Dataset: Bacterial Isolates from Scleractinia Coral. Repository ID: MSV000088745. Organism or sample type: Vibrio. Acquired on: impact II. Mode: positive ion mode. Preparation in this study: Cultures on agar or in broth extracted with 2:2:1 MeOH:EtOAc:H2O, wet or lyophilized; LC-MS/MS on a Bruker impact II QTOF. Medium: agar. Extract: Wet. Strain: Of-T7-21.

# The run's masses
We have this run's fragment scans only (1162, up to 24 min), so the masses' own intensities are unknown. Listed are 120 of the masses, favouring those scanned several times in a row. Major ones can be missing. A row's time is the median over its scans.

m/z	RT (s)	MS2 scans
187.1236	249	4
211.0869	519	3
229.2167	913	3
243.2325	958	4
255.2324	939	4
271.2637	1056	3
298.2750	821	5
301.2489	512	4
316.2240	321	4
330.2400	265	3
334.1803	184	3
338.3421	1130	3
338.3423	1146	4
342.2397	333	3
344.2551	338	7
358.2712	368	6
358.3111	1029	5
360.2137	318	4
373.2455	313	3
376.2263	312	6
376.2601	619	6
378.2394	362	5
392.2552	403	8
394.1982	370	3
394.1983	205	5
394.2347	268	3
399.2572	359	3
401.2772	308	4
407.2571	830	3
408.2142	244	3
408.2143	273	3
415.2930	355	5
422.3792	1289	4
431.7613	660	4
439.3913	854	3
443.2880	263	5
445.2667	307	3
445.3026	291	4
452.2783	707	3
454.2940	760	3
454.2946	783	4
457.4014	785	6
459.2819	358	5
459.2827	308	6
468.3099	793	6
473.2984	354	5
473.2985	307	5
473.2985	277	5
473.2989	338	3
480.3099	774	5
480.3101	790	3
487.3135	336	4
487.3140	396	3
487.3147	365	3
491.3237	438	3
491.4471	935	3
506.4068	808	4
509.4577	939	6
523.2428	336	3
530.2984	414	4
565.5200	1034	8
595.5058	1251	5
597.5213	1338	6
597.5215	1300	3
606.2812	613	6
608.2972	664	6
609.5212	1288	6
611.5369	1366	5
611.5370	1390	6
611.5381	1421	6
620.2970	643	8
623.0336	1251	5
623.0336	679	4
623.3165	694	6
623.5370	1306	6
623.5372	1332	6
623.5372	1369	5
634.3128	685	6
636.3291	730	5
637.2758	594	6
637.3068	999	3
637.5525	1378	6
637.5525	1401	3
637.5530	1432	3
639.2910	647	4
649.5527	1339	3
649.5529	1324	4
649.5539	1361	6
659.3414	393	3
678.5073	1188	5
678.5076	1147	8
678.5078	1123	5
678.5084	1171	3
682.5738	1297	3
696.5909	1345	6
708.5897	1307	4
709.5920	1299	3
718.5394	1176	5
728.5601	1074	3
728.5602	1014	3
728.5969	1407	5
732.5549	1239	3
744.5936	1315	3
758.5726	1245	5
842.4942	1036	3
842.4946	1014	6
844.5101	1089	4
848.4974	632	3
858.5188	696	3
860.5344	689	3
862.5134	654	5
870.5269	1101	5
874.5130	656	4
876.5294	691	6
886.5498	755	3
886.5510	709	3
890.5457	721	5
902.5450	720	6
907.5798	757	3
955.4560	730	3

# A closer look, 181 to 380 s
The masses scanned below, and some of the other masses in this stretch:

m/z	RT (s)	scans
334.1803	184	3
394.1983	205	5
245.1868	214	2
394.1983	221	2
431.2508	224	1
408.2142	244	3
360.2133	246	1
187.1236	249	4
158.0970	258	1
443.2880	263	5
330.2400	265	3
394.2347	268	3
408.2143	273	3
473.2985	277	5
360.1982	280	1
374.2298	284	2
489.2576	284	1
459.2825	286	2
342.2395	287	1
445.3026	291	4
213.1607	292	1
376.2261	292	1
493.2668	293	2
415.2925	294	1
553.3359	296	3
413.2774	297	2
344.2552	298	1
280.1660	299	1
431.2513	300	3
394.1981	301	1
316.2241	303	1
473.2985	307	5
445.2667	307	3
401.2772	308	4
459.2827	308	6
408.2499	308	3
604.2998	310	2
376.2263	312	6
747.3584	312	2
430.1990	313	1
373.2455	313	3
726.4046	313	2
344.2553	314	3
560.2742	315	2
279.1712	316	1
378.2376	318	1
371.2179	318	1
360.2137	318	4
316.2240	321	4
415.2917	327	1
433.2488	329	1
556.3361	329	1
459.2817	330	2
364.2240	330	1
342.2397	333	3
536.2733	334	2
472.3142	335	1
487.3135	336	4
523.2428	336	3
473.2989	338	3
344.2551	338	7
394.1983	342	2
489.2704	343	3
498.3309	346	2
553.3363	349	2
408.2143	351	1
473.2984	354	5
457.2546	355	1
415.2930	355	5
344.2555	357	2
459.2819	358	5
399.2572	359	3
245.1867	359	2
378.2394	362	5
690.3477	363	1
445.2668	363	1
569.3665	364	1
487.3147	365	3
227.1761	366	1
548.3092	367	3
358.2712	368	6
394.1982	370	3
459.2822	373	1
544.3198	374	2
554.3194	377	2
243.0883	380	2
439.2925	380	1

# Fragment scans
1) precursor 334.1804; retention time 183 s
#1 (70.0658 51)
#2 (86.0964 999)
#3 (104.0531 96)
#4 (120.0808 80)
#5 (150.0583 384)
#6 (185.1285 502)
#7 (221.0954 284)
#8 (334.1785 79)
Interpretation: C14H28N3O4S+; most likely C14H27N3O4S as [M+H]+. No structure assigned. Estimated probability 0.97. Likely class: Polypeptides.
Fragment ions:
- m/z 70.0658 C4H8N+
- m/z 86.0964 C5H12N+
- m/z 104.0531 C4H10NS+
- m/z 120.0808 C8H10N+
- m/z 150.0583 C5H12NO2S+
- m/z 185.1285 C9H17N2O2+
- m/z 221.0954 C8H17N2O3S+
- m/z 334.1785 precursor
Ranked candidates for C14H27N3O4S [M+H]+:
- Ile-Ala-Met, CCC(C)C(N)C(=O)NC(C)C(=O)NC(CCSC)C(=O)O, p=0.50
- none of these, p=0.50

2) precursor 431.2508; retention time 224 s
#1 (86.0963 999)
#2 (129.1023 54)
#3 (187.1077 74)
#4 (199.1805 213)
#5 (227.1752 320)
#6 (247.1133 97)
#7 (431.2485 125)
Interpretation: C19H35N4O7+; most likely C19H34N4O7 as [M+H]+. No structure assigned. Estimated probability 0.95.
Fragment ions:
- m/z 86.0963 C5H12N+
- m/z 129.1023 C6H13N2O+
- m/z 187.1077 C8H15N2O3+
- m/z 199.1805 C11H23N2O+
- m/z 227.1752 C12H23N2O2+
- m/z 431.2485 precursor

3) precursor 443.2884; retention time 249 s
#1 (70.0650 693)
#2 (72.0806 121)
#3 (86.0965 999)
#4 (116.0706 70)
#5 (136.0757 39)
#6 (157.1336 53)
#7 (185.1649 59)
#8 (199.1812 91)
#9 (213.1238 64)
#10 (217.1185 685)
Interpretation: C21H39N4O6+; most likely C21H38N4O6 as [M+H]+. No structure assigned. Estimated probability 0.98. Likely class: Polypeptides.
Fragment ions:
- m/z 70.0650 C4H8N+
- m/z 72.0806 C4H10N+
- m/z 86.0965 C5H12N+
- m/z 116.0706 C5H10NO2+
- m/z 157.1336 C8H17N2O+
- m/z 185.1649 C10H21N2O+
- m/z 199.1812 C11H23N2O+
- m/z 213.1238 C10H17N2O3+
- m/z 217.1185 C9H17N2O4+
Ranked candidates for C21H38N4O6 [M+H]+:
- CCC(C)C(N)C(=O)NC(C(=O)N1CCCC1C(=O)NC(C(=O)O)C(C)O)C(C)CC (in silico), p=0.05
- CCC(C)C(NC(=O)C(N)CC(C)C)C(=O)N1CCCC1C(=O)NC(C(=O)O)C(C)O (in silico), p=0.04
- CCC(C)C(N)C(=O)NC(CC(C)C)C(=O)N1CCCC1C(=O)NC(C(=O)O)C(C)O (in silico), p=0.03
- none of these, p=0.88

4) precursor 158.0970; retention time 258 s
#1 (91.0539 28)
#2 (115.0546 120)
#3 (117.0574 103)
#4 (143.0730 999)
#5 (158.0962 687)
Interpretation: C11H12N+; most likely C11H11N as [M+H]+. No structure assigned. Estimated probability 0.97.
Fragment ions:
- m/z 115.0546 C9H7+ loss of C2H5N
- m/z 117.0574 C8H7N+•
- m/z 143.0730 C10H9N+•
- m/z 158.0962 precursor
Ranked candidates for C11H11N [M+H]+:
- 2,6-Dimethylquinoline, Cc1ccc2nc(C)ccc2c1, p=0.27
- none of these, p=0.73

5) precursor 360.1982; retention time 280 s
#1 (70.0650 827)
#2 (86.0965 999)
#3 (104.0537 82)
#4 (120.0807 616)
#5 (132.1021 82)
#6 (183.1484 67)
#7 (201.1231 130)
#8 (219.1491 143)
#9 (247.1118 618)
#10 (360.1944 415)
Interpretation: C16H30N3O4S+; most likely C16H29N3O4S as [M+H]+. No structure assigned. Estimated probability 0.96.
Fragment ions:
- m/z 70.0650 C4H8N+
- m/z 86.0965 C5H12N+
- m/z 104.0537 C4H10NS+
- m/z 120.0807 C8H10N+
- m/z 132.1021 C6H14NO2+
- m/z 183.1484 C10H19N2O+
- m/z 201.1231 C9H17N2O3+
- m/z 219.1491 C13H19N2O+
- m/z 247.1118 C10H19N2O3S+
- m/z 360.1944 precursor

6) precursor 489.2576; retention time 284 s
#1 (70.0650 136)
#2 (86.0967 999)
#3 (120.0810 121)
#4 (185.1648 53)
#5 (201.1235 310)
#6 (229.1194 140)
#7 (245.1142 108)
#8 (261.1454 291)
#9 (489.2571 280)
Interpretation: The ion is C21H37N4O9+. Estimated probability 0.99. Likely class: Polypeptides.
Fragment ions:
- m/z 70.0650 C4H8N+
- m/z 86.0967 C5H12N+
- m/z 120.0810 C8H10N+
- m/z 185.1648 C10H21N2O+
- m/z 201.1235 C9H17N2O3+
- m/z 261.1454 C11H21N2O5+
- m/z 489.2571 precursor

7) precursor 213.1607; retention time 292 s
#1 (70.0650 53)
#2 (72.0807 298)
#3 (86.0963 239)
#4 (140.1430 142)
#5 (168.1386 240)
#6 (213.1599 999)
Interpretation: The ion is C11H21N2O2+. Estimated probability 1.00. Likely class: Carboxylic acids and derivatives.
Fragment ions:
- m/z 70.0650 C4H8N+
- m/z 72.0807 C4H10N+
- m/z 86.0963 C5H12N+
- m/z 140.1430 C9H18N+ loss of C2H3NO2
- m/z 168.1386 C10H18NO+ loss of CH3NO
- m/z 213.1599 precursor

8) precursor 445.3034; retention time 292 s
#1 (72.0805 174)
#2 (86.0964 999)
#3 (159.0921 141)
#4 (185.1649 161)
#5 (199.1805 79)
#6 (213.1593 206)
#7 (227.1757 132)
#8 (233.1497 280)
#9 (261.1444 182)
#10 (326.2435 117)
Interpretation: C21H41N4O6+; most likely C21H40N4O6 as [M+H]+. No structure assigned. Estimated probability 0.95.
Fragment ions:
- m/z 72.0805 C4H10N+
- m/z 86.0964 C5H12N+
- m/z 159.0921 C10H11N2+
- m/z 185.1649 C10H21N2O+
- m/z 199.1805 C11H23N2O+
- m/z 213.1593 C11H21N2O2+
- m/z 227.1757 C12H23N2O2+
- m/z 233.1497 C10H21N2O4+
- m/z 261.1444 C11H21N2O5+
- m/z 326.2435 C17H32N3O3+

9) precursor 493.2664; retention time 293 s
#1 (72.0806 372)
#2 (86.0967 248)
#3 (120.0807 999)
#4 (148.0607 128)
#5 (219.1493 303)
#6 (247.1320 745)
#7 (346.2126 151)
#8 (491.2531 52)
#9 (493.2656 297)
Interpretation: C24H37N4O7+; most likely C24H36N4O7 as [M+H]+. No structure assigned. Estimated probability 0.97.
Fragment ions:
- m/z 72.0806 C4H10N+
- m/z 86.0967 C5H12N+
- m/z 120.0807 C8H10N+
- m/z 148.0607 C5H10NO4+
- m/z 219.1493 C13H19N2O+
- m/z 247.1320 C15H19O3+
- m/z 346.2126 C19H28N3O3+
- m/z 493.2656 precursor
Ranked candidates for C24H36N4O7 [M+H]+:
- CC(C)C(NC(=O)C(N)Cc1ccccc1)C(=O)NC(C(=O)NC(CCC(=O)O)C(=O)O)C(C)C (in silico), p=0.12
- CC(C)CC(NC(=O)C(NC(=O)C(N)Cc1ccccc1)C(C)C)C(=O)NC(CC(=O)O)C(=O)O (in silico), p=0.03
- none of these, p=0.85

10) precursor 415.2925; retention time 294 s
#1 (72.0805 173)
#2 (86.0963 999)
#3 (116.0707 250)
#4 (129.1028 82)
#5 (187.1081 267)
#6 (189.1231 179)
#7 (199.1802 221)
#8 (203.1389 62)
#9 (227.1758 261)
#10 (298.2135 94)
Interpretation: C20H39N4O5+; most likely C20H38N4O5 as [M+H]+. No structure assigned. Estimated probability 0.92.
Fragment ions:
- m/z 72.0805 C4H10N+
- m/z 86.0963 C5H12N+
- m/z 116.0707 C5H10NO2+
- m/z 129.1028 C6H13N2O+
- m/z 187.1081 C8H15N2O3+
- m/z 189.1231 C8H17N2O3+
- m/z 199.1802 C11H23N2O+
- m/z 203.1389 C9H19N2O3+
- m/z 227.1758 C12H23N2O2+

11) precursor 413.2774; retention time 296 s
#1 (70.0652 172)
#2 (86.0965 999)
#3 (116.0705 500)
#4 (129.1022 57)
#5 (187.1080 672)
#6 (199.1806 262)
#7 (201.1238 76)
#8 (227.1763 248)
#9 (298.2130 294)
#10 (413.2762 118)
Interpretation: C20H37N4O5+; most likely C20H36N4O5 as [M+H]+. No structure assigned. Estimated probability 1.00. Likely class: Polypeptides.
Fragment ions:
- m/z 70.0652 C4H8N+
- m/z 86.0965 C5H12N+
- m/z 116.0705 C5H10NO2+
- m/z 129.1022 C6H13N2O+
- m/z 187.1080 C8H15N2O3+
- m/z 199.1806 C11H23N2O+
- m/z 201.1238 C9H17N2O3+
- m/z 227.1763 C12H23N2O2+
- m/z 298.2130 C15H28N3O3+
- m/z 413.2762 precursor
Ranked candidates for C20H36N4O5 [M+H]+:
- CC(C)CC(N)C(=O)NC(CC(C)C)C(=O)NC(C)C(=O)N1CCCC1C(=O)O, p=0.18
- CCC(C)C(N)C(=O)NC(CC(C)C)C(=O)NC(C)C(=O)N1CCCC1C(=O)O, p=0.04
- CCC(C)C(NC(=O)C(N)CC(C)C)C(=O)NC(C)C(=O)N1CCCC1C(=O)O (in silico), p=0.04
- none of these, p=0.74

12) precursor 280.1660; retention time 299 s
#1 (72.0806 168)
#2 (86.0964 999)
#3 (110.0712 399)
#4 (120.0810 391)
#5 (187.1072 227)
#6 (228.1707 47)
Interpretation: The ion is C14H22N3O3+. Estimated probability 0.96. Likely class: Carboxylic acids and derivatives.
Fragment ions:
- m/z 72.0806 C4H10N+
- m/z 86.0964 C5H12N+
- m/z 110.0712 C5H8N3+
- m/z 120.0810 C8H10N+
- m/z 187.1072 C8H15N2O3+ loss of C6H7N

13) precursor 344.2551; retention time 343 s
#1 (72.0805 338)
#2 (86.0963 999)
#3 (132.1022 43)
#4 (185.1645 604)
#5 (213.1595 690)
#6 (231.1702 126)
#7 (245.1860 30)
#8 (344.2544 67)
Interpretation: C17H34N3O4+; most likely C17H33N3O4 as [M+H]+. No structure assigned. Estimated probability 0.99. Likely class: Polypeptides.
Fragment ions:
- m/z 72.0805 C4H10N+
- m/z 86.0963 C5H12N+
- m/z 132.1022 C6H14NO2+
- m/z 185.1645 C10H21N2O+
- m/z 213.1595 C11H21N2O2+
- m/z 231.1702 C11H23N2O3+
- m/z 344.2544 precursor
Ranked candidates for C17H33N3O4 [M+H]+:
- Val-Ile-Ile, CCC(C)C(NC(=O)C(NC(=O)C(N)C(C)C)C(C)CC)C(=O)O, p=0.06
- Val-Ile-Leu, CCC(C)C(NC(=O)C(N)C(C)C)C(=O)NC(CC(C)C)C(=O)O, p=0.04
- Val-Leu-Ile, CCC(C)C(NC(=O)C(CC(C)C)NC(=O)C(N)C(C)C)C(=O)O, p=0.03
- none of these, p=0.87

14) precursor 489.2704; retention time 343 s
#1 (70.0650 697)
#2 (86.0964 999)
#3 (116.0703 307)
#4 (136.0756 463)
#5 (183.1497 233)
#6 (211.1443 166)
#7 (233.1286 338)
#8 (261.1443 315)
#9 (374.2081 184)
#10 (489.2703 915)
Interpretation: Best ion formula, uncertain: C25H37N4O6+. A better scan would help confirm this. Estimated probability 0.52.
Fragment ions:
- m/z 70.0650 C4H8N+
- m/z 86.0964 C5H12N+
- m/z 116.0703 C5H10NO2+
- m/z 136.0756 C8H10NO+
- m/z 183.1497 C10H19N2O+
- m/z 211.1443 C11H19N2O2+
- m/z 233.1286 C13H17N2O2+
- m/z 261.1443 C11H21N2O5+
- m/z 374.2081 C20H28N3O4+
- m/z 489.2703 precursor
Ranked candidates for C25H36N4O6 [M+H]+:
- CC(C)CC(N)C(=O)N1CCCC1C(=O)NC(Cc1ccc(O)cc1)C(=O)N1CCCC1C(=O)O, p=0.29
- none of these, p=0.71

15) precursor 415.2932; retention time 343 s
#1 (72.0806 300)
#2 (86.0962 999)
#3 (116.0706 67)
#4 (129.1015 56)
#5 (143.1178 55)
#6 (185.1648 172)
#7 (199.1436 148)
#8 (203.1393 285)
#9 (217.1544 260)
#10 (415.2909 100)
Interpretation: Best ion formula, uncertain: C20H39N4O5+. Estimated probability 0.65.
Fragment ions:
- m/z 72.0806 C4H10N+
- m/z 86.0962 C5H12N+
- m/z 116.0706 C5H10NO2+
- m/z 129.1015 C6H13N2O+
- m/z 143.1178 C7H15N2O+
- m/z 185.1648 C10H21N2O+
- m/z 199.1436 C10H19N2O2+
- m/z 203.1393 C9H19N2O3+
- m/z 217.1544 C10H21N2O3+
- m/z 415.2909 precursor

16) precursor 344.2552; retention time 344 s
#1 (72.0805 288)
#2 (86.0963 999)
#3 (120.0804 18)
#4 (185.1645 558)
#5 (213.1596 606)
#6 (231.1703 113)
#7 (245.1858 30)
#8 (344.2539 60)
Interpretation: C17H34N3O4+; most likely C17H33N3O4 as [M+H]+. No structure assigned. Estimated probability 0.98. Likely class: Polypeptides.
Fragment ions:
- m/z 72.0805 C4H10N+
- m/z 86.0963 C5H12N+
- m/z 185.1645 C10H21N2O+
- m/z 213.1596 C11H21N2O2+
- m/z 231.1703 C11H23N2O3+
- m/z 344.2539 precursor
Ranked candidates for C17H33N3O4 [M+H]+:
- Val-Ile-Ile, CCC(C)C(NC(=O)C(NC(=O)C(N)C(C)C)C(C)CC)C(=O)O, p=0.06
- Val-Ile-Leu, CCC(C)C(NC(=O)C(N)C(C)C)C(=O)NC(CC(C)C)C(=O)O, p=0.04
- Val-Leu-Ile, CCC(C)C(NC(=O)C(CC(C)C)NC(=O)C(N)C(C)C)C(=O)O, p=0.03
- none of these, p=0.87

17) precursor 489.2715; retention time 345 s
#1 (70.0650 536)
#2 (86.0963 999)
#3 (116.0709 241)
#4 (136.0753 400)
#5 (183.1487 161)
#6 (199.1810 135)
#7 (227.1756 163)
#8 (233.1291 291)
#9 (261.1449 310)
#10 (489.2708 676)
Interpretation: [M+H]+ of C25H36N4O6; a weak lead is CC(C)CC(N)C(=O)N1CCCC1C(=O)NC(Cc1ccc(O)cc1)C(=O)N1CCCC1C(=O)O or something close to it. Estimated probability 0.57. Likely class: Polypeptides. A better scan would help confirm this.
Fragment ions:
- m/z 70.0650 C4H8N+
- m/z 86.0963 C5H12N+
- m/z 116.0709 C5H10NO2+
- m/z 136.0753 C8H10NO+
- m/z 183.1487 C10H19N2O+
- m/z 199.1810 C11H23N2O+
- m/z 227.1756 C12H23N2O2+
- m/z 233.1291 C13H17N2O2+
- m/z 261.1449 C11H21N2O5+
- m/z 489.2708 precursor

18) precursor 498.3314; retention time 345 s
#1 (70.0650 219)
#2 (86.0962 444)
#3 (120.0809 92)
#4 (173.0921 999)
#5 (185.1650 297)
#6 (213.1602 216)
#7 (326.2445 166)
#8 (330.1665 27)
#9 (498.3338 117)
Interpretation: C24H44N5O6+; most likely C24H43N5O6 as [M+H]+. No structure assigned. Estimated probability 0.86. Likely class: Polypeptides.
Fragment ions:
- m/z 70.0650 C4H8N+
- m/z 86.0962 C5H12N+
- m/z 120.0809 C8H10N+
- m/z 173.0921 C7H13N2O3+
- m/z 185.1650 C10H21N2O+
- m/z 213.1602 C11H21N2O2+
- m/z 326.2445 C17H32N3O3+
- m/z 498.3338 precursor

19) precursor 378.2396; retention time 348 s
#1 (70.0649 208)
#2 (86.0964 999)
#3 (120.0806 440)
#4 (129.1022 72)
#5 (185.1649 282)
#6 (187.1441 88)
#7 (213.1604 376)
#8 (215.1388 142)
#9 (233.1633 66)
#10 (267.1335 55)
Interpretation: [M+H]+ of C20H31N3O4; a weak lead is Leu-Val-Phe, CC(C)CC(N)C(=O)NC(C(=O)NC(Cc1ccccc1)C(=O)O)C(C)C or something close to it. Estimated probability 0.52. Likely class: Polypeptides.
Fragment ions:
- m/z 70.0649 C4H8N+
- m/z 86.0964 C5H12N+
- m/z 120.0806 C8H10N+
- m/z 129.1022 C6H13N2O+
- m/z 185.1649 C10H21N2O+
- m/z 187.1441 C9H19N2O2+
- m/z 213.1604 C11H21N2O2+
- m/z 215.1388 C10H19N2O3+
- m/z 267.1335 C13H19N2O4+
Ranked candidates for C20H31N3O4 [M+H]+:
- Leu-Val-Phe, CC(C)CC(N)C(=O)NC(C(=O)NC(Cc1ccccc1)C(=O)O)C(C)C, p=0.18
- Ile-Val-Phe, CCC(C)C(N)C(=O)NC(C(=O)NC(Cc1ccccc1)C(=O)O)C(C)C, p=0.09
- Val-Ile-Phe, CCC(C)C(NC(=O)C(N)C(C)C)C(=O)NC(Cc1ccccc1)C(=O)O, p=0.03
- none of these, p=0.70

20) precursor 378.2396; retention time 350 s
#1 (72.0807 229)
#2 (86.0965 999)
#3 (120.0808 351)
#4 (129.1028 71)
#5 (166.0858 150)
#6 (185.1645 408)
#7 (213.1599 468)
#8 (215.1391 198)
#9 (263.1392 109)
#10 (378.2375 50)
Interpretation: [M+H]+ of C20H31N3O4; a weak lead is Leu-Val-Phe, CC(C)CC(N)C(=O)NC(C(=O)NC(Cc1ccccc1)C(=O)O)C(C)C or something close to it. Estimated probability 0.52. Likely class: Polypeptides.
Fragment ions:
- m/z 72.0807 C4H10N+
- m/z 86.0965 C5H12N+
- m/z 120.0808 C8H10N+
- m/z 129.1028 C6H13N2O+
- m/z 166.0858 C9H12NO2+
- m/z 185.1645 C10H21N2O+
- m/z 213.1599 C11H21N2O2+
- m/z 215.1391 C10H19N2O3+
- m/z 263.1392 C14H19N2O3+
- m/z 378.2375 precursor
Ranked candidates for C20H31N3O4 [M+H]+:
- Leu-Val-Phe, CC(C)CC(N)C(=O)NC(C(=O)NC(Cc1ccccc1)C(=O)O)C(C)C, p=0.18
- Ile-Val-Phe, CCC(C)C(N)C(=O)NC(C(=O)NC(Cc1ccccc1)C(=O)O)C(C)C, p=0.09
- Val-Ile-Phe, CCC(C)C(NC(=O)C(N)C(C)C)C(=O)NC(Cc1ccccc1)C(=O)O, p=0.03
- none of these, p=0.70

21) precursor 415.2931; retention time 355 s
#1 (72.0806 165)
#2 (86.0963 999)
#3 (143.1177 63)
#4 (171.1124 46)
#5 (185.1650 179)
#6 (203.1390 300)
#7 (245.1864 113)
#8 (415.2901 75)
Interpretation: Best ion formula, uncertain: C20H39N4O5+. Estimated probability 0.65.
Fragment ions:
- m/z 72.0806 C4H10N+
- m/z 86.0963 C5H12N+
- m/z 143.1177 C7H15N2O+
- m/z 171.1124 C8H15N2O2+
- m/z 185.1650 C10H21N2O+
- m/z 203.1390 C9H19N2O3+
- m/z 245.1864 C12H25N2O3+
- m/z 415.2901 precursor

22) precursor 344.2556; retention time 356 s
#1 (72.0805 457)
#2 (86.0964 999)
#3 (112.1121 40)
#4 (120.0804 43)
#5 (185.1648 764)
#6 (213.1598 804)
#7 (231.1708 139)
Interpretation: C17H34N3O4+; most likely C17H33N3O4 as [M+H]+. No structure assigned. Estimated probability 0.98. Likely class: Polypeptides.
Fragment ions:
- m/z 72.0805 C4H10N+
- m/z 86.0964 C5H12N+
- m/z 112.1121 C7H14N+
- m/z 120.0804 C8H10N+
- m/z 185.1648 C10H21N2O+
- m/z 213.1598 C11H21N2O2+
- m/z 231.1708 C11H23N2O3+
Ranked candidates for C17H33N3O4 [M+H]+:
- Val-Ile-Ile, CCC(C)C(NC(=O)C(NC(=O)C(N)C(C)C)C(C)CC)C(=O)O, p=0.06
- Val-Ile-Leu, CCC(C)C(NC(=O)C(N)C(C)C)C(=O)NC(CC(C)C)C(=O)O, p=0.04
- Val-Leu-Ile, CCC(C)C(NC(=O)C(CC(C)C)NC(=O)C(N)C(C)C)C(=O)O, p=0.03
- none of these, p=0.87

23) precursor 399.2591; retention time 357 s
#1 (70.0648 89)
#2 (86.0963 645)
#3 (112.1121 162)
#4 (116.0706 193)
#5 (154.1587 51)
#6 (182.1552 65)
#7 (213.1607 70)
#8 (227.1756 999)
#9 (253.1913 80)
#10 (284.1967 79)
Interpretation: By mass alone: 154.1587 C10H20N+, 116.0706 C5H10NO2+, 112.1121 C7H14N+, 86.0963 C5H12N+, 70.0648 C4H8N+. Often a marker: 86.0963 (leucine or isoleucine immonium); isomers are possible.

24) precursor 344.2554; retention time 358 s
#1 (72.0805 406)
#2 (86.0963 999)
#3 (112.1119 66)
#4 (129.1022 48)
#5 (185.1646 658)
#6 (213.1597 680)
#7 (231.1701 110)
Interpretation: C17H34N3O4+; most likely C17H33N3O4 as [M+H]+. No structure assigned. Estimated probability 0.98. Likely class: Polypeptides.
Fragment ions:
- m/z 72.0805 C4H10N+
- m/z 86.0963 C5H12N+
- m/z 112.1119 C7H14N+
- m/z 129.1022 C6H13N2O+
- m/z 185.1646 C10H21N2O+
- m/z 213.1597 C11H21N2O2+
- m/z 231.1701 C11H23N2O3+
Ranked candidates for C17H33N3O4 [M+H]+:
- Val-Ile-Ile, CCC(C)C(NC(=O)C(NC(=O)C(N)C(C)C)C(C)CC)C(=O)O, p=0.06
- Val-Ile-Leu, CCC(C)C(NC(=O)C(N)C(C)C)C(=O)NC(CC(C)C)C(=O)O, p=0.04
- Val-Leu-Ile, CCC(C)C(NC(=O)C(CC(C)C)NC(=O)C(N)C(C)C)C(=O)O, p=0.03
- none of these, p=0.87

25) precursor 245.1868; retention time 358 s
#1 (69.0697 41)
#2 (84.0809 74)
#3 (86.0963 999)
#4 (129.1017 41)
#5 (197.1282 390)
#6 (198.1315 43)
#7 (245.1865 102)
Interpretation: Likely Leucylleucine, CC(C)CC(N)C(=O)NC(CC(C)C)C(=O)O or a close isomer (C12H24N2O3, [M+H]+). Estimated probability 0.71. Likely class: Carboxylic acids and derivatives.
Fragment ions:
- m/z 69.0697 C5H9+
- m/z 84.0809 C5H10N+
- m/z 86.0963 C5H12N+
- m/z 129.1017 C6H13N2O+
- m/z 197.1282 C10H17N2O2+
- m/z 245.1865 precursor
Ranked candidates for C12H24N2O3 [M+H]+:
- Leucylleucine, CC(C)CC(N)C(=O)NC(CC(C)C)C(=O)O, p=0.38
- H-Leu-Ile-OH, CCC(C)C(NC(=O)C(N)CC(C)C)C(=O)O, p=0.05
- none of these, p=0.57

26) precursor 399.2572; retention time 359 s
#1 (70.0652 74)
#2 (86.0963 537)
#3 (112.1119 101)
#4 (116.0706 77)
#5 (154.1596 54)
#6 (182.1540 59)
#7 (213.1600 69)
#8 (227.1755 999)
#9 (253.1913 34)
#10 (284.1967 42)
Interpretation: By mass alone: 154.1596 C10H20N+, 116.0706 C5H10NO2+, 112.1119 C7H14N+, 86.0963 C5H12N+, 70.0652 C4H8N+. Often a marker: 86.0963 (leucine or isoleucine immonium); isomers are possible.

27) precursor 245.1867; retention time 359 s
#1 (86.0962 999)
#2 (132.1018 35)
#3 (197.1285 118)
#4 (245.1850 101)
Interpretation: Likely Leucylleucine, CC(C)CC(N)C(=O)NC(CC(C)C)C(=O)O or a close isomer (C12H24N2O3, [M+H]+). Estimated probability 0.72. Likely class: Carboxylic acids and derivatives.
Fragment ions:
- m/z 86.0962 C5H12N+
- m/z 197.1285 C10H17N2O2+
- m/z 245.1850 precursor
Ranked candidates for C12H24N2O3 [M+H]+:
- Leucylleucine, CC(C)CC(N)C(=O)NC(CC(C)C)C(=O)O, p=0.38
- H-Leu-Ile-OH, CCC(C)C(NC(=O)C(N)CC(C)C)C(=O)O, p=0.05
- none of these, p=0.57

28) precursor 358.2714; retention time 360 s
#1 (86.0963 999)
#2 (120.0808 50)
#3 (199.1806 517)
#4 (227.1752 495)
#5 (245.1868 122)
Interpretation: C18H36N3O4+; most likely C18H35N3O4 as [M+H]+. No structure assigned. Estimated probability 0.98.
Fragment ions:
- m/z 86.0963 C5H12N+
- m/z 120.0808 C8H10N+
- m/z 199.1806 C11H23N2O+
- m/z 227.1752 C12H23N2O2+
- m/z 245.1868 C12H25N2O3+
Ranked candidates for C18H35N3O4 [M+H]+:
- Leu-leu-leu, CC(C)CC(N)C(=O)NC(CC(C)C)C(=O)NC(CC(C)C)C(=O)O, p=0.15
- Ile-Ile-Ile, CCC(C)C(N)C(=O)NC(C(=O)NC(C(=O)O)C(C)CC)C(C)CC, p=0.04
- none of these, p=0.81

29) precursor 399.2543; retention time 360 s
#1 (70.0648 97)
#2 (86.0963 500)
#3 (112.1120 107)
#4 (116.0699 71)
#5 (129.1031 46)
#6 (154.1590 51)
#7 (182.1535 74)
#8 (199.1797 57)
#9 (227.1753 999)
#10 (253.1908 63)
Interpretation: By mass alone: 154.1590 C10H20N+, 116.0699 C5H10NO2+, 112.1120 C7H14N+, 86.0963 C5H12N+, 70.0648 C4H8N+. Often a marker: 86.0963 (leucine or isoleucine immonium); isomers are possible.

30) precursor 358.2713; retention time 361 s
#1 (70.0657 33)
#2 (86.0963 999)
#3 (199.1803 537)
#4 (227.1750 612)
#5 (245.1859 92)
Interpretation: C18H36N3O4+; most likely C18H35N3O4 as [M+H]+. No structure assigned. Estimated probability 0.99.
Fragment ions:
- m/z 86.0963 C5H12N+
- m/z 199.1803 C11H23N2O+
- m/z 227.1750 C12H23N2O2+
- m/z 245.1859 C12H25N2O3+
Ranked candidates for C18H35N3O4 [M+H]+:
- Leu-leu-leu, CC(C)CC(N)C(=O)NC(CC(C)C)C(=O)NC(CC(C)C)C(=O)O, p=0.15
- Ile-Ile-Ile, CCC(C)C(N)C(=O)NC(C(=O)NC(C(=O)O)C(C)CC)C(C)CC, p=0.04
- none of these, p=0.81

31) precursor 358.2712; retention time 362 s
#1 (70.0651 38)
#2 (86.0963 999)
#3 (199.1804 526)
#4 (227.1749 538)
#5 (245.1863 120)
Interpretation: C18H36N3O4+; most likely C18H35N3O4 as [M+H]+. No structure assigned. Estimated probability 0.99.
Fragment ions:
- m/z 86.0963 C5H12N+
- m/z 199.1804 C11H23N2O+
- m/z 227.1749 C12H23N2O2+
- m/z 245.1863 C12H25N2O3+
Ranked candidates for C18H35N3O4 [M+H]+:
- Leu-leu-leu, CC(C)CC(N)C(=O)NC(CC(C)C)C(=O)NC(CC(C)C)C(=O)O, p=0.15
- Ile-Ile-Ile, CCC(C)C(N)C(=O)NC(C(=O)NC(C(=O)O)C(C)CC)C(C)CC, p=0.04
- none of these, p=0.81

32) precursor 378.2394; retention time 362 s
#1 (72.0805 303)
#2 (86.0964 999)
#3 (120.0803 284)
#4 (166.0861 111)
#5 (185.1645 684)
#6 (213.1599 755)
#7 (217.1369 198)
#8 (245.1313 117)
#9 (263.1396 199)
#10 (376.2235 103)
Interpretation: [M+H]+ of C20H31N3O4; a weak lead is Leu-Val-Phe, CC(C)CC(N)C(=O)NC(C(=O)NC(Cc1ccccc1)C(=O)O)C(C)C or something close to it. Estimated probability 0.52. Likely class: Polypeptides.
Fragment ions:
- m/z 72.0805 C4H10N+
- m/z 86.0964 C5H12N+
- m/z 120.0803 C8H10N+
- m/z 166.0861 C9H12NO2+
- m/z 185.1645 C10H21N2O+
- m/z 213.1599 C11H21N2O2+
- m/z 245.1313 C19H17+
- m/z 263.1396 C14H19N2O3+
Ranked candidates for C20H31N3O4 [M+H]+:
- Leu-Val-Phe, CC(C)CC(N)C(=O)NC(C(=O)NC(Cc1ccccc1)C(=O)O)C(C)C, p=0.18
- Ile-Val-Phe, CCC(C)C(N)C(=O)NC(C(=O)NC(Cc1ccccc1)C(=O)O)C(C)C, p=0.09
- Val-Ile-Phe, CCC(C)C(NC(=O)C(N)C(C)C)C(=O)NC(Cc1ccccc1)C(=O)O, p=0.03
- none of these, p=0.70

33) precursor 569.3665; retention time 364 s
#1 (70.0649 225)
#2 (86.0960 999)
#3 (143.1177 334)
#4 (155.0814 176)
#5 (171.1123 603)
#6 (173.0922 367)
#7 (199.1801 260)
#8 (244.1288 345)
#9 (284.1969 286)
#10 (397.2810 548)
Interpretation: Formula candidates: C27H49N6O7+ 0.23. By mass alone: 155.0814 C7H11N2O2+, 143.1177 C7H15N2O+, 86.0960 C5H12N+, 70.0649 C4H8N+. Often a marker: 86.0960 (leucine or isoleucine immonium), 70.0649 (proline immonium); isomers are possible.

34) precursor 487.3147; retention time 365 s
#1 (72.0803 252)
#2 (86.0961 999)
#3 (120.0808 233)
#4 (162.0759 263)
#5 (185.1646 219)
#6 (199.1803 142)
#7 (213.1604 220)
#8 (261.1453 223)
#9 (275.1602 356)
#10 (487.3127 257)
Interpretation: Formula candidates: C26H44N2NaO5+ 0.09. By mass alone: 120.0808 C8H10N+, 86.0961 C5H12N+, 72.0803 C4H10N+. Often a marker: 120.0808 (phenylalanine immonium), 86.0961 (leucine or isoleucine immonium); isomers are possible.

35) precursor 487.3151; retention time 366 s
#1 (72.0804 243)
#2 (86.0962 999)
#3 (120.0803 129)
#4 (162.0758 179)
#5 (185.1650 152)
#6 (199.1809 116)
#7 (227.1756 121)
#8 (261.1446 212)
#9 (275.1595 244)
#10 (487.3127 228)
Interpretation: By mass alone: 120.0803 C8H10N+, 86.0962 C5H12N+, 72.0804 C4H10N+. Often a marker: 86.0962 (leucine or isoleucine immonium); isomers are possible.

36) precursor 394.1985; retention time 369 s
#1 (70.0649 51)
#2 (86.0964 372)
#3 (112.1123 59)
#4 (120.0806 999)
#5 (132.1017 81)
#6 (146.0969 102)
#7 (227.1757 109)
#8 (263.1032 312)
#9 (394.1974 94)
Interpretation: [M+H]+ of C19H27N3O6; a weak lead is Leu-Asp-Phe, CC(C)CC(N)C(=O)NC(CC(=O)O)C(=O)NC(Cc1ccccc1)C(=O)O or something close to it. Estimated probability 0.53.
Fragment ions:
- m/z 70.0649 C4H8N+
- m/z 86.0964 C5H12N+
- m/z 112.1123 C7H14N+
- m/z 120.0806 C8H10N+
- m/z 132.1017 C6H14NO2+
- m/z 146.0969 C10H12N+
- m/z 227.1757 C12H23N2O2+
- m/z 263.1032 C13H15N2O4+
- m/z 394.1974 precursor

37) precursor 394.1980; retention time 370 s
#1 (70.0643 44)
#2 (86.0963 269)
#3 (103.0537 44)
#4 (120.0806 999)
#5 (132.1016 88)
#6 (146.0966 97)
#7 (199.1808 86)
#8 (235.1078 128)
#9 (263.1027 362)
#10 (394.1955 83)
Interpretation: [M+H]+ of C19H27N3O6; a weak lead is Leu-Asp-Phe, CC(C)CC(N)C(=O)NC(CC(=O)O)C(=O)NC(Cc1ccccc1)C(=O)O or something close to it. Estimated probability 0.53.
Fragment ions:
- m/z 70.0643 C4H8N+
- m/z 86.0963 C5H12N+
- m/z 103.0537 C8H7+
- m/z 120.0806 C8H10N+
- m/z 132.1016 C6H14NO2+
- m/z 146.0966 C10H12N+
- m/z 199.1808 C11H23N2O+
- m/z 235.1078 C12H15N2O3+
- m/z 263.1027 C13H15N2O4+
- m/z 394.1955 precursor

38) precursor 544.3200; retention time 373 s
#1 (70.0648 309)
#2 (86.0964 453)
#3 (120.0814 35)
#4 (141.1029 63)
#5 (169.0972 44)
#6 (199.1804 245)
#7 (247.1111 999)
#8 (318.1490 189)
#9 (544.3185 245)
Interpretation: By mass alone: 86.0964 C5H12N+, 70.0648 C4H8N+. Often a marker: 86.0964 (leucine or isoleucine immonium), 70.0648 (proline immonium); isomers are possible.

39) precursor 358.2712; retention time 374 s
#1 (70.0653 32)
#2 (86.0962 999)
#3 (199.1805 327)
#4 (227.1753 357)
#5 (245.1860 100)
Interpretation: C18H36N3O4+; most likely C18H35N3O4 as [M+H]+. No structure assigned. Estimated probability 0.99.
Fragment ions:
- m/z 86.0962 C5H12N+
- m/z 199.1805 C11H23N2O+
- m/z 227.1753 C12H23N2O2+
- m/z 245.1860 C12H25N2O3+
Ranked candidates for C18H35N3O4 [M+H]+:
- Leu-leu-leu, CC(C)CC(N)C(=O)NC(CC(C)C)C(=O)NC(CC(C)C)C(=O)O, p=0.15
- Ile-Ile-Ile, CCC(C)C(N)C(=O)NC(C(=O)NC(C(=O)O)C(C)CC)C(C)CC, p=0.04
- none of these, p=0.81

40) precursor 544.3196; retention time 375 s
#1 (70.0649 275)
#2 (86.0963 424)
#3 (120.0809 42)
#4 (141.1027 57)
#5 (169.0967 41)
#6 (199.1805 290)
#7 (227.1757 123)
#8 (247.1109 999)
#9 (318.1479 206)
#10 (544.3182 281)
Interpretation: By mass alone: 141.1027 C7H13N2O+, 86.0963 C5H12N+, 70.0649 C4H8N+. Often a marker: 86.0963 (leucine or isoleucine immonium), 70.0649 (proline immonium); isomers are possible.

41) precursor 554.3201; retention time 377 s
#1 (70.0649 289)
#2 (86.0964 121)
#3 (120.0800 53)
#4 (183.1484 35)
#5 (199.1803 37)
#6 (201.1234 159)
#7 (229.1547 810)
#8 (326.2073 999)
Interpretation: C26H44N5O8+; most likely C26H43N5O8 as [M+H]+. No structure assigned. Estimated probability 0.89. Likely class: Polypeptides.
Fragment ions:
- m/z 70.0649 C4H8N+
- m/z 86.0964 C5H12N+
- m/z 120.0800 C8H10N+
- m/z 201.1234 C9H17N2O3+
- m/z 229.1547 C11H21N2O3+
- m/z 326.2073 C16H28N3O4+
Ranked candidates for C26H43N5O8 [M+H]+:
- CCC(C)C(NC(=O)C1CCCN1C(=O)C1CCCN1C(=O)C(NC(=O)C(N)CC(=O)O)C(C)CC)C(=O)O (in silico), p=0.08
- CCC(C)C(NC(=O)C(N)CC(=O)O)C(=O)N1CCCC1C(=O)N1CCCC1C(=O)NC(CC(C)C)C(=O)O (in silico), p=0.03
- none of these, p=0.89

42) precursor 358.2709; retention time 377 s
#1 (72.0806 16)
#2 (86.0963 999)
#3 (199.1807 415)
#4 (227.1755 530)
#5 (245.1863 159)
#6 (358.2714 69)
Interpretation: C18H36N3O4+; most likely C18H35N3O4 as [M+H]+. No structure assigned. Estimated probability 0.98.
Fragment ions:
- m/z 86.0963 C5H12N+
- m/z 199.1807 C11H23N2O+
- m/z 227.1755 C12H23N2O2+
- m/z 245.1863 C12H25N2O3+
- m/z 358.2714 precursor
Ranked candidates for C18H35N3O4 [M+H]+:
- Leu-leu-leu, CC(C)CC(N)C(=O)NC(CC(C)C)C(=O)NC(CC(C)C)C(=O)O, p=0.15
- Ile-Ile-Ile, CCC(C)C(N)C(=O)NC(C(=O)NC(C(=O)O)C(C)CC)C(C)CC, p=0.04
- none of these, p=0.81

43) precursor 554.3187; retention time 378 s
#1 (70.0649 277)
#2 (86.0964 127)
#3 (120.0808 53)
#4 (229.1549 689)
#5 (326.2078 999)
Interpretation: Best ion formula, uncertain: C26H44N5O8+. Estimated probability 0.75.
Fragment ions:
- m/z 70.0649 C4H8N+
- m/z 86.0964 C5H12N+
- m/z 120.0808 C8H10N+
- m/z 229.1549 C11H21N2O3+
- m/z 326.2078 C16H28N3O4+

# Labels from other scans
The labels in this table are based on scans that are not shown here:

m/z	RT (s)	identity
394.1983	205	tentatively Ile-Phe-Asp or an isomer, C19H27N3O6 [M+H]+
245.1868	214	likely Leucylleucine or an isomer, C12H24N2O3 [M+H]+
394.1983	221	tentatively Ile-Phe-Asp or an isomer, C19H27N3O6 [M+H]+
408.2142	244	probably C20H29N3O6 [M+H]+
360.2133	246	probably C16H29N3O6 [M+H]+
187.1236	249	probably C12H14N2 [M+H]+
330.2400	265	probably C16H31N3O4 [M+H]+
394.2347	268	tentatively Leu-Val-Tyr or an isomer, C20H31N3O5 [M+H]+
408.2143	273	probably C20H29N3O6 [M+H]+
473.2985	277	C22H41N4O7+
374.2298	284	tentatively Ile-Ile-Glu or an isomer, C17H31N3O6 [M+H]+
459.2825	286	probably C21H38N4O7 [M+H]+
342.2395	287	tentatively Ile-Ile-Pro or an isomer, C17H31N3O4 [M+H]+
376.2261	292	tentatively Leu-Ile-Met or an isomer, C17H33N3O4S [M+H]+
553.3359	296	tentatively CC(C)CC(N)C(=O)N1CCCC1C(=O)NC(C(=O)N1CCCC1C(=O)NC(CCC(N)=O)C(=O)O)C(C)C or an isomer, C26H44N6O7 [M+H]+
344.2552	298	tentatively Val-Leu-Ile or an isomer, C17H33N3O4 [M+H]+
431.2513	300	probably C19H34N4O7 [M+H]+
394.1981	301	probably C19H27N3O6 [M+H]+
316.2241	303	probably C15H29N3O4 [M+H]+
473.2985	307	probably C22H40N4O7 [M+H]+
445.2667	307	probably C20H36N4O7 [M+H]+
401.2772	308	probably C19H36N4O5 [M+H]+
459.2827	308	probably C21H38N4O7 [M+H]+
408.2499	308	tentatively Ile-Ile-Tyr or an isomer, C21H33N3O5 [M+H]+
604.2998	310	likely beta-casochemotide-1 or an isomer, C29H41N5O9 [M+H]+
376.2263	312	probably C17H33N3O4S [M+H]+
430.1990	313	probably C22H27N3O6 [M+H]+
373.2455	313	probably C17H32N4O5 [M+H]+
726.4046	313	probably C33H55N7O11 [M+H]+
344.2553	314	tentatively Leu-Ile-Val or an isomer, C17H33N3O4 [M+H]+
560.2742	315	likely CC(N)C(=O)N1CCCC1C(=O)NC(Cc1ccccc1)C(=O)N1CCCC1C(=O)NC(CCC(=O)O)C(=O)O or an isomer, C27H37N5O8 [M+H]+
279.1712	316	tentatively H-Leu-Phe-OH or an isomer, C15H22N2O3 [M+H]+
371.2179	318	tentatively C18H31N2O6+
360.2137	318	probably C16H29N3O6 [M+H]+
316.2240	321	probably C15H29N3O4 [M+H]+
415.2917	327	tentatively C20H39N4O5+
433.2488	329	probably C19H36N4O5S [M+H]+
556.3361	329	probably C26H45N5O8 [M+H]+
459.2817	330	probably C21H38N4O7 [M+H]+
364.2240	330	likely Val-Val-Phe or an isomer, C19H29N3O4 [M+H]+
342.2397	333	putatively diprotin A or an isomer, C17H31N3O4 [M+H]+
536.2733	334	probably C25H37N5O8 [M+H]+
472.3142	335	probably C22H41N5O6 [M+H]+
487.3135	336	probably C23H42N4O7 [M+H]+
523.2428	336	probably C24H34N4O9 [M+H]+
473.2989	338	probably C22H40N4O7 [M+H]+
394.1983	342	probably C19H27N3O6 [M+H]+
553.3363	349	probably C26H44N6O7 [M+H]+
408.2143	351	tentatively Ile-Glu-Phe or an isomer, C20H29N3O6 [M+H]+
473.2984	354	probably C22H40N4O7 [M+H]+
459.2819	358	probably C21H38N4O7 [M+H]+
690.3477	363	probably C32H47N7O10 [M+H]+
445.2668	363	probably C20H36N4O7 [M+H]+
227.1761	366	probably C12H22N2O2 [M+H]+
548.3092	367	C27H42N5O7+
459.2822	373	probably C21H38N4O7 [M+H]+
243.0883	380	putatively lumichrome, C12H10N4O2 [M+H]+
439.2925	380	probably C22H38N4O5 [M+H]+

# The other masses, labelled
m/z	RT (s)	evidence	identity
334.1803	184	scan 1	probably C14H27N3O4S [M+H]+
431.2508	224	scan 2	probably C19H34N4O7 [M+H]+
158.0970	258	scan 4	probably C11H11N [M+H]+
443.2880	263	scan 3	probably C21H38N4O6 [M+H]+
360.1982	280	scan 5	probably C16H29N3O4S [M+H]+
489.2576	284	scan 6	C21H37N4O9+
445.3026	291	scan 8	probably C21H40N4O6 [M+H]+
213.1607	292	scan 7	C11H21N2O2+
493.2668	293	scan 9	probably C24H36N4O7 [M+H]+
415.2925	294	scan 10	probably C20H38N4O5 [M+H]+
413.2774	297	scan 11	probably C20H36N4O5 [M+H]+
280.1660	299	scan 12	C14H22N3O3+
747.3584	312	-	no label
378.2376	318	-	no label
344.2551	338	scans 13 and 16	probably C17H33N3O4 [M+H]+
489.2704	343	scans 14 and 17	tentatively CC(C)CC(N)C(=O)N1CCCC1C(=O)NC(Cc1ccc(O)cc1)C(=O)N1CCCC1C(=O)O or an isomer, C25H36N4O6 [M+H]+
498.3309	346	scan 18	probably C24H43N5O6 [M+H]+
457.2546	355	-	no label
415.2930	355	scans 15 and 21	tentatively C20H39N4O5+
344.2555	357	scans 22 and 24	probably C17H33N3O4 [M+H]+
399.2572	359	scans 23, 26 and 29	no label
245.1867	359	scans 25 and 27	likely Leucylleucine or an isomer, C12H24N2O3 [M+H]+
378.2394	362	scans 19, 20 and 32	tentatively Leu-Val-Phe or an isomer, C20H31N3O4 [M+H]+
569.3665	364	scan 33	no label
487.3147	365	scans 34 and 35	no label
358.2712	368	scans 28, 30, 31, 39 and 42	probably C18H35N3O4 [M+H]+
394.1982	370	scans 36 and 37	tentatively Leu-Asp-Phe or an isomer, C19H27N3O6 [M+H]+
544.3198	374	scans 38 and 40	no label
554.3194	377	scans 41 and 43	probably C26H43N5O8 [M+H]+